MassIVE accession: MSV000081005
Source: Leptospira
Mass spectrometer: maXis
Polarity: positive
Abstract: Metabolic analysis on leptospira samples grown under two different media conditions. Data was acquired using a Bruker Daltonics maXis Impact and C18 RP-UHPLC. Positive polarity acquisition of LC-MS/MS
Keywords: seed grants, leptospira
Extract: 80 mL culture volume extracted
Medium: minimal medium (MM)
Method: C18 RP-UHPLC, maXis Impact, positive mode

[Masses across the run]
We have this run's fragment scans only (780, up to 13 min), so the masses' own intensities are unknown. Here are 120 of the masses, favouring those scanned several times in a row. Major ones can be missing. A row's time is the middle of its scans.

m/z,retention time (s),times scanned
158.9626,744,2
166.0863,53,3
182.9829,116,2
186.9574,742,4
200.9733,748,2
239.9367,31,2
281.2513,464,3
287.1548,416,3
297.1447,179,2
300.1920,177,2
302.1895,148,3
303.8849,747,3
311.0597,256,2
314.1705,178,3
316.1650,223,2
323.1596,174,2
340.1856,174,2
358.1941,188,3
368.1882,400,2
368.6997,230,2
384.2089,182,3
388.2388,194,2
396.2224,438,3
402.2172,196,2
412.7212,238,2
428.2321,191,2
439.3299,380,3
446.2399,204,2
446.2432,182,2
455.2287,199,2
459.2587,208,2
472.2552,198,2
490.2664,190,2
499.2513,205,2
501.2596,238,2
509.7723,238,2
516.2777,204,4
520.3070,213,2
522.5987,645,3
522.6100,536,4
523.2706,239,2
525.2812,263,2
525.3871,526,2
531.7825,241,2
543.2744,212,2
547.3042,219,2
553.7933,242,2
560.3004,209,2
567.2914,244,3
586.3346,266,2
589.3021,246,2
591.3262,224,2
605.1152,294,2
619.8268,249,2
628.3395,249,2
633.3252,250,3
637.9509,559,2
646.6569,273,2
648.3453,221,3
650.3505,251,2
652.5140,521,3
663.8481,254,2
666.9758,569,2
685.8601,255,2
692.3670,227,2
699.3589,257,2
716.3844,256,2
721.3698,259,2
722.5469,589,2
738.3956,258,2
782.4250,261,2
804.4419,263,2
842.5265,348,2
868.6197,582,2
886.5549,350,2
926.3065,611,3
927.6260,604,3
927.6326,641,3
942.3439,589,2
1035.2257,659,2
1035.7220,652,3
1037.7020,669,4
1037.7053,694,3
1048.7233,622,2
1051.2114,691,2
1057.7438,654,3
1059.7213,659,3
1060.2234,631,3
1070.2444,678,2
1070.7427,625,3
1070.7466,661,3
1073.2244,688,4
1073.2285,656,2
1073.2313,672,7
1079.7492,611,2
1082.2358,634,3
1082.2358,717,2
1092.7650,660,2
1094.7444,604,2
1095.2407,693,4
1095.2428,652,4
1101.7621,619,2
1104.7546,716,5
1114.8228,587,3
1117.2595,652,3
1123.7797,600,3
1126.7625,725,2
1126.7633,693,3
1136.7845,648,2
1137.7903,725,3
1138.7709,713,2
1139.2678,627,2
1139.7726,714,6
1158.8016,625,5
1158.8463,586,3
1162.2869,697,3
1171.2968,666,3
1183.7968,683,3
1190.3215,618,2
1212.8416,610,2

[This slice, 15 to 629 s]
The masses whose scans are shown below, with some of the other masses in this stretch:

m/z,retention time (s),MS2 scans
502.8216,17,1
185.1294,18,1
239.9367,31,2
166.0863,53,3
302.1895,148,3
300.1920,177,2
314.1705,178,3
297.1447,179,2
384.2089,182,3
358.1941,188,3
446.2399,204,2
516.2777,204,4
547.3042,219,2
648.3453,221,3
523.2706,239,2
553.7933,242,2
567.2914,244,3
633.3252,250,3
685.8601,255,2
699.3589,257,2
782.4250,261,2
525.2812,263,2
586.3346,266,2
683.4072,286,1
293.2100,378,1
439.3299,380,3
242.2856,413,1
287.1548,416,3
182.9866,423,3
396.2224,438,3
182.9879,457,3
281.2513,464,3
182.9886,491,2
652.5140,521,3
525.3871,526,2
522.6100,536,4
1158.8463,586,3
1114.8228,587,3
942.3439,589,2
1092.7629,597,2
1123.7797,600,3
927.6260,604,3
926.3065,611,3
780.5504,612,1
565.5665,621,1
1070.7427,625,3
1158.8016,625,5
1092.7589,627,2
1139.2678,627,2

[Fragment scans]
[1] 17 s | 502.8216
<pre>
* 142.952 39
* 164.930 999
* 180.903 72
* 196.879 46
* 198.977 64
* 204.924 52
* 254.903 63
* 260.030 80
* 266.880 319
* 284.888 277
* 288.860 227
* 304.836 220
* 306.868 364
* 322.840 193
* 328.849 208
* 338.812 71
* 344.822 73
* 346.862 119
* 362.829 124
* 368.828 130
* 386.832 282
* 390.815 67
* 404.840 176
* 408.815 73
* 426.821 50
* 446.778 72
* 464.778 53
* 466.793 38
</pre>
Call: Likely inorganic or metal-containing ion. This scan alone may not settle the call.

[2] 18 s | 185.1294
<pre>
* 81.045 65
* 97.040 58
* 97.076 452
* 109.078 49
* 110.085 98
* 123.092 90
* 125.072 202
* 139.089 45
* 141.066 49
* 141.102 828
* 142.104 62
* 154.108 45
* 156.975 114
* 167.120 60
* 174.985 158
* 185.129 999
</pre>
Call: C9H17N2O2+; most likely C9H16N2O2 as [M+H]+. No structure assigned.
Annotated peaks: 81.045: C4H5N2+ | 97.040: C4H5N2O+ (loss of C5H12O) | 97.076: C5H9N2+ (loss of C4H8O2) | 109.078: C6H9N2+ (loss of C3H8O2) | 123.092: C7H11N2+ (loss of C2H6O2) | 125.072: C6H9N2O+ (loss of C3H8O) | 141.066: C6H9N2O2+ (loss of C3H8) | 141.102: C7H13N2O+ (loss of C2H4O) | 167.120: C9H15N2O+ (loss of H2O) | 185.129: precursor

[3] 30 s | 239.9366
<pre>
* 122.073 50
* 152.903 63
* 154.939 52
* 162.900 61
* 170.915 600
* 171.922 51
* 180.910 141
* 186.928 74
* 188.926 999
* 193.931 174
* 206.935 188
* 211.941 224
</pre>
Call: Likely inorganic or metal-containing ion.

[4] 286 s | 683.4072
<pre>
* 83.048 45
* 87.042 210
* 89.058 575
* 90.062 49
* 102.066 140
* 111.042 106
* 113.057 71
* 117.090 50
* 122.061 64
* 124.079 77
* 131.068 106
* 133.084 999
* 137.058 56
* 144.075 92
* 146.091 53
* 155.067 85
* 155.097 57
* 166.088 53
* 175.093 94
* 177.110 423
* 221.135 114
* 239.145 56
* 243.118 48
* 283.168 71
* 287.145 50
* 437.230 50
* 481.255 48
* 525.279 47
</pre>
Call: Ion formula probably C36H55N6O7+. This spectrum alone may not be enough to confirm it.
Annotated peaks: 102.066: C3H8N3O+ | 122.061: C7H8NO+ | 166.088: C9H12NO2+

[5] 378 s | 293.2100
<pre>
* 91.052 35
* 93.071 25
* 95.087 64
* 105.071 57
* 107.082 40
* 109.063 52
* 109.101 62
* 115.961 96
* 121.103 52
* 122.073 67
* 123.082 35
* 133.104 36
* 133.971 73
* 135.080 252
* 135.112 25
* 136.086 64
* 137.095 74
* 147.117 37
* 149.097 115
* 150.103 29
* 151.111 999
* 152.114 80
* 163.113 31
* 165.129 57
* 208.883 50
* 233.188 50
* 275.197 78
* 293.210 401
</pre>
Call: Ion formula probably C18H29O3+. This scan alone may not settle the call.
Annotated peaks: 95.087: C7H11+ | 105.071: C8H9+ | 109.063: C7H9O+ | 109.101: C8H13+ | 121.103: C9H13+ | 135.080: C9H11O+ | 137.095: C9H13O+ | 149.097: C10H13O+ | 151.111: C10H15O+ | 165.129: C11H17O+ | 233.188: C16H25O+ (loss of C2H4O2) | 293.210: precursor

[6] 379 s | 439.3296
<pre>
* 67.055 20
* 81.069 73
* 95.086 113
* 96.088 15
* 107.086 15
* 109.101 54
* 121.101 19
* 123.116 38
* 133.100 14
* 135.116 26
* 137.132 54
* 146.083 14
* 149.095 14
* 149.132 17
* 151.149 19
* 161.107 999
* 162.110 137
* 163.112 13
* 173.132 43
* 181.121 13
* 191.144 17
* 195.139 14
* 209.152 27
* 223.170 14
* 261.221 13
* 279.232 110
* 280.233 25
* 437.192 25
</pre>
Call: Ion formula probably C28H43N2O2+.
Annotated peaks: 81.069: C6H9+ | 95.086: C7H11+ | 109.101: C8H13+ | 137.132: C10H17+ | 161.107: C10H13N2+ | 173.132: C13H17+ | 279.232: C18H31O2+

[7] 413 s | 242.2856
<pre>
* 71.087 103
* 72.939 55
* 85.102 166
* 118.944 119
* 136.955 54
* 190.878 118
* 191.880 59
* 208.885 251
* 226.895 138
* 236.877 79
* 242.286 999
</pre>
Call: Ion formula probably C16H36N+.

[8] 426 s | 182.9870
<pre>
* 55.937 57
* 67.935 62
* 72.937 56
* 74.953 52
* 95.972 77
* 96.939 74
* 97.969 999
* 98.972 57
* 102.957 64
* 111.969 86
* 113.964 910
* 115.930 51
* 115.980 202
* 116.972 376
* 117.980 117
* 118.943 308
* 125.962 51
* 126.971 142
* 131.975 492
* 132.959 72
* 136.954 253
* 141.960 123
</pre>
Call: Likely inorganic or metal-containing ion.

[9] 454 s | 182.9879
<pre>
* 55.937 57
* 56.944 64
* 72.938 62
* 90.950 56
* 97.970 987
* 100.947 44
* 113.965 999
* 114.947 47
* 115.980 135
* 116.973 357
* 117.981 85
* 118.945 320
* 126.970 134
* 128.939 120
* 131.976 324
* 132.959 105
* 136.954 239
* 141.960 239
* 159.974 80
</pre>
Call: Likely inorganic or metal-containing ion.

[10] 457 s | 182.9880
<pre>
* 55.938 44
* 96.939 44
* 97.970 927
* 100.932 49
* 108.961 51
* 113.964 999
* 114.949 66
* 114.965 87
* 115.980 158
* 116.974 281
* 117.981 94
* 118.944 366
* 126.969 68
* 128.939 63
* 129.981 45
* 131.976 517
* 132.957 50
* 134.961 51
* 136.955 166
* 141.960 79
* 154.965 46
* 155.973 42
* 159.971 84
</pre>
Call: Likely inorganic or metal-containing ion.

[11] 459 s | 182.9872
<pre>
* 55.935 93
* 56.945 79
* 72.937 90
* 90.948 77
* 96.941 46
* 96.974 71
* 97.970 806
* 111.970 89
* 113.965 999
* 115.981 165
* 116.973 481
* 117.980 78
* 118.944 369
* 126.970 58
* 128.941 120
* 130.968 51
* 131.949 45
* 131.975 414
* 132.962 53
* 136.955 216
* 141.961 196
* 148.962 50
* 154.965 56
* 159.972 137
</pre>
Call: Likely inorganic or metal-containing ion.

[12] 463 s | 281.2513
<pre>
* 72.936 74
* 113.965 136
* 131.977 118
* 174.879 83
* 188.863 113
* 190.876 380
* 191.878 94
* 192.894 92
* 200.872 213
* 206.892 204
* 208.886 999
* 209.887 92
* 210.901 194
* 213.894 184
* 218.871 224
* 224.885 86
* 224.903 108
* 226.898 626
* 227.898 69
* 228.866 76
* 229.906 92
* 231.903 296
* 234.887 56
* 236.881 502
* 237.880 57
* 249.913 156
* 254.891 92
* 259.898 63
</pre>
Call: Likely inorganic or metal-containing ion.

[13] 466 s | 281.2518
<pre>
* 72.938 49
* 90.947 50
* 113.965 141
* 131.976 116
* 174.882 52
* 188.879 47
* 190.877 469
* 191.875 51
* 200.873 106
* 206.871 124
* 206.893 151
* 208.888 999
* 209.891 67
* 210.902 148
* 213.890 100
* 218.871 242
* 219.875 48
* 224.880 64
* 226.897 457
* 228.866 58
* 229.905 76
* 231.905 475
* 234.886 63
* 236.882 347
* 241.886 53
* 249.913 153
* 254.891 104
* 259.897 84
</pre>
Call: Likely inorganic or metal-containing ion.

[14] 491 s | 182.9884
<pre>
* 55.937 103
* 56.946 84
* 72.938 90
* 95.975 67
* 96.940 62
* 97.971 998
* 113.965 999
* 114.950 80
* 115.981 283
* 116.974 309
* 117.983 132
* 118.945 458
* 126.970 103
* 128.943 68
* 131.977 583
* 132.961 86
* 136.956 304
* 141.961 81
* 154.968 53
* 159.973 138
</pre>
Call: Likely inorganic or metal-containing ion.

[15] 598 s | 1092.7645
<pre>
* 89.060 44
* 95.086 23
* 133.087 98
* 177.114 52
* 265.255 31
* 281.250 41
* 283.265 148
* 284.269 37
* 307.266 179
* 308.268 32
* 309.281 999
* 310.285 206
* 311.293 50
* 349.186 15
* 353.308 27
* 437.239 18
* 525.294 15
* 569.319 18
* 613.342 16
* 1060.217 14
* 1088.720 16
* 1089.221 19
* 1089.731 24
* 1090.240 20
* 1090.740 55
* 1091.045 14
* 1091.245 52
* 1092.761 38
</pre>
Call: Tentatively CCCCCCCCC=CCCCCCCCC(=O)OCCOCCOCCOCCOCCOCCOCCOCCOCCOCCOCCOCCOCCOCCOCCOCCOCCOCCO or a related isomer (C54H106O20, [M+NH4]+).
Annotated peaks: 89.060: C4H9O2+ | 281.250: C18H33O2+ | 283.265: C18H35O2+ | 307.266: C20H35O2+ | 309.281: C20H37O2+ | 311.293: C20H39O2+ | 1092.761: precursor

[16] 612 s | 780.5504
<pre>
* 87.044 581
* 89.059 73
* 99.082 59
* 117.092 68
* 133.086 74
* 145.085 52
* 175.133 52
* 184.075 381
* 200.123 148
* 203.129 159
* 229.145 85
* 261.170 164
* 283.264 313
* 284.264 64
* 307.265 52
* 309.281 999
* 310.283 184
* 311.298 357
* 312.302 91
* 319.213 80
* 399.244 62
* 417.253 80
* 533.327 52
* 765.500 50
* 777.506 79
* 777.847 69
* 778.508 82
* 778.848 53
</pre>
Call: Tentatively the lipid PC 36:5 (C44H78NO8P, [M+H]+).
Annotated peaks: 87.044: C4H7O2+ | 99.082: C6H11O+ | 117.092: C6H13O2+ | 145.085: C7H13O3+ | 175.133: C9H19O3+ | 203.129: C10H19O4+ | 229.145: C12H21O4+ | 261.170: C13H25O5+ | 283.264: C18H35O2+ | 307.265: C20H35O2+ | 309.281: C20H37O2+ | 311.298: C20H39O2+ | 533.327: C27H50O8P+

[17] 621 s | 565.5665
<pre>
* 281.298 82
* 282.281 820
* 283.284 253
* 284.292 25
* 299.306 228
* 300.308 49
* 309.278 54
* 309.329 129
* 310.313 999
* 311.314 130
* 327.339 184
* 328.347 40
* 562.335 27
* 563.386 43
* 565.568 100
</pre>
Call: Likely N-[2-(hexadecanoylamino)ethyl]octadecanamide, CCCCCCCCCCCCCCCCCC(=O)NCCNC(=O)CCCCCCCCCCCCCCC or a close isomer (C36H72N2O2, [M+H]+). Class: Fatty Acyls.
Annotated peaks: 281.298: C18H37N2+ | 282.281: C18H36NO+ | 299.306: C18H39N2O+ | 309.278: C20H37O2+ | 309.329: C20H41N2+ | 310.313: C20H40NO+ | 327.339: C20H43N2O+ | 565.568: precursor

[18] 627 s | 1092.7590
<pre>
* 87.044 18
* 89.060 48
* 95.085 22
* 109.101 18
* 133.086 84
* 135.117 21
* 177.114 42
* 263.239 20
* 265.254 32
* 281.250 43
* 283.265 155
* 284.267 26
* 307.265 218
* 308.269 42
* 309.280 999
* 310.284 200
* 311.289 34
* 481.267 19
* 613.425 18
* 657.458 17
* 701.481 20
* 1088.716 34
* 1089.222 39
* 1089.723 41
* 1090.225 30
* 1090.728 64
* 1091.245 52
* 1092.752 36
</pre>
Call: Tentatively CCCCCCCCC=CCCCCCCCC(=O)OCCOCCOCCOCCOCCOCCOCCOCCOCCOCCOCCOCCOCCOCCOCCOCCOCCOCCO or a related isomer (C54H106O20, [M+NH4]+).
Annotated peaks: 89.060: C4H9O2+ | 177.114: C8H17O4+ | 281.250: C18H33O2+ | 283.265: C18H35O2+ | 307.265: C20H35O2+ | 309.280: C20H37O2+ | 1092.752: precursor

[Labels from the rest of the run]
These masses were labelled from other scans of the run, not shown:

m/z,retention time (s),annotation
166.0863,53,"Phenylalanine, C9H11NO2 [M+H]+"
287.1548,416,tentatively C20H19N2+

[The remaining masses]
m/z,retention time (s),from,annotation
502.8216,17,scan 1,probably an inorganic or metal-containing ion
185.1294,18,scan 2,probably C9H16N2O2 [M+H]+
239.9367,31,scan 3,probably an inorganic or metal-containing ion
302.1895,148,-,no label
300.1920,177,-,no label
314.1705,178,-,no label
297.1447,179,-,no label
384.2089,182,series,"likely an ethoxylated polymer, one of a series 44.026 Da apart in neutral mass"
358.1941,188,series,"likely an ethoxylated polymer, one of a series 44.026 Da apart in neutral mass"
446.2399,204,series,"likely an ethoxylated polymer, one of a series 44.026 Da apart in neutral mass"
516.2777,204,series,"likely an ethoxylated polymer, one of a series 44.026 Da apart in neutral mass"
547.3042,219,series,"likely an ethoxylated polymer, one of a series 44.026 Da apart in neutral mass"
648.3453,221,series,"likely an ethoxylated polymer, one of a series 44.026 Da apart in neutral mass"
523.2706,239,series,"likely an ethoxylated polymer, one of a series 44.026 Da apart in neutral mass"
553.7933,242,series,"likely an ethoxylated polymer, one of a series 44.026 Da apart in neutral mass"
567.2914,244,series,"likely an ethoxylated polymer, one of a series 44.026 Da apart in neutral mass"
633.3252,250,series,"likely an ethoxylated polymer, one of a series 44.026 Da apart in neutral mass"
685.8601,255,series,"likely an ethoxylated polymer, one of a series 44.026 Da apart in neutral mass"
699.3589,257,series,"likely an ethoxylated polymer, one of a series 44.026 Da apart in neutral mass"
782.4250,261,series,"likely an ethoxylated polymer, one of a series 44.026 Da apart in neutral mass"
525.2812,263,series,"likely an ethoxylated polymer, one of a series 44.026 Da apart in neutral mass"
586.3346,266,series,"likely an ethoxylated polymer, one of a series 44.026 Da apart in neutral mass"
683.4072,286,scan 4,tentatively C36H55N6O7+
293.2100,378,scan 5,tentatively C18H29O3+
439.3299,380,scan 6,tentatively C28H43N2O2+
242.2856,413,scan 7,tentatively C16H36N+
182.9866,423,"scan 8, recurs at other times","probably an inorganic or metal-containing ion (perhaps background, or a peak's tail)"
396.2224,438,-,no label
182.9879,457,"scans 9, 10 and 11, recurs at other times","probably an inorganic or metal-containing ion (perhaps background, or a peak's tail)"
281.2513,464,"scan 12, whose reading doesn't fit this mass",no label
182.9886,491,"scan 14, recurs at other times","probably an inorganic or metal-containing ion (perhaps background, or a peak's tail)"
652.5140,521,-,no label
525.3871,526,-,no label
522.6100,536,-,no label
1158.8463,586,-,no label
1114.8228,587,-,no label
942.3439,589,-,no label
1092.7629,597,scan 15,"tentatively CCCCCCCCC=CCCCCCCCC(=O)OCCOCCOCCOCCOCCOCCOCCOCCOCCOCCOCCOCCOCCOCCOCCOCCOCCOCCO or an isomer, C54H106O20 [M+NH4]+, usually a lab contaminant"
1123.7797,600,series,"likely an ethoxylated polymer, one of a series 44.026 Da apart in neutral mass"
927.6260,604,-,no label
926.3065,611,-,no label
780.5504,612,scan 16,"tentatively PC 36:5, C44H78NO8P [M+H]+"
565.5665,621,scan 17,"likely N-[2-(hexadecanoylamino)ethyl]octadecanamide or an isomer, C36H72N2O2 [M+H]+, usually a lab contaminant"
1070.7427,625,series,"likely an ethoxylated polymer, one of a series 44.026 Da apart in neutral mass"
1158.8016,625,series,"likely an ethoxylated polymer, one of a series 44.026 Da apart in neutral mass"
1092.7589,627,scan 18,"tentatively CCCCCCCCC=CCCCCCCCC(=O)OCCOCCOCCOCCOCCOCCOCCOCCOCCOCCOCCOCCOCCOCCOCCOCCOCCOCCO or an isomer, C54H106O20 [M+NH4]+, usually a lab contaminant"
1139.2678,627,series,"likely an ethoxylated polymer, one of a series 44.026 Da apart in neutral mass"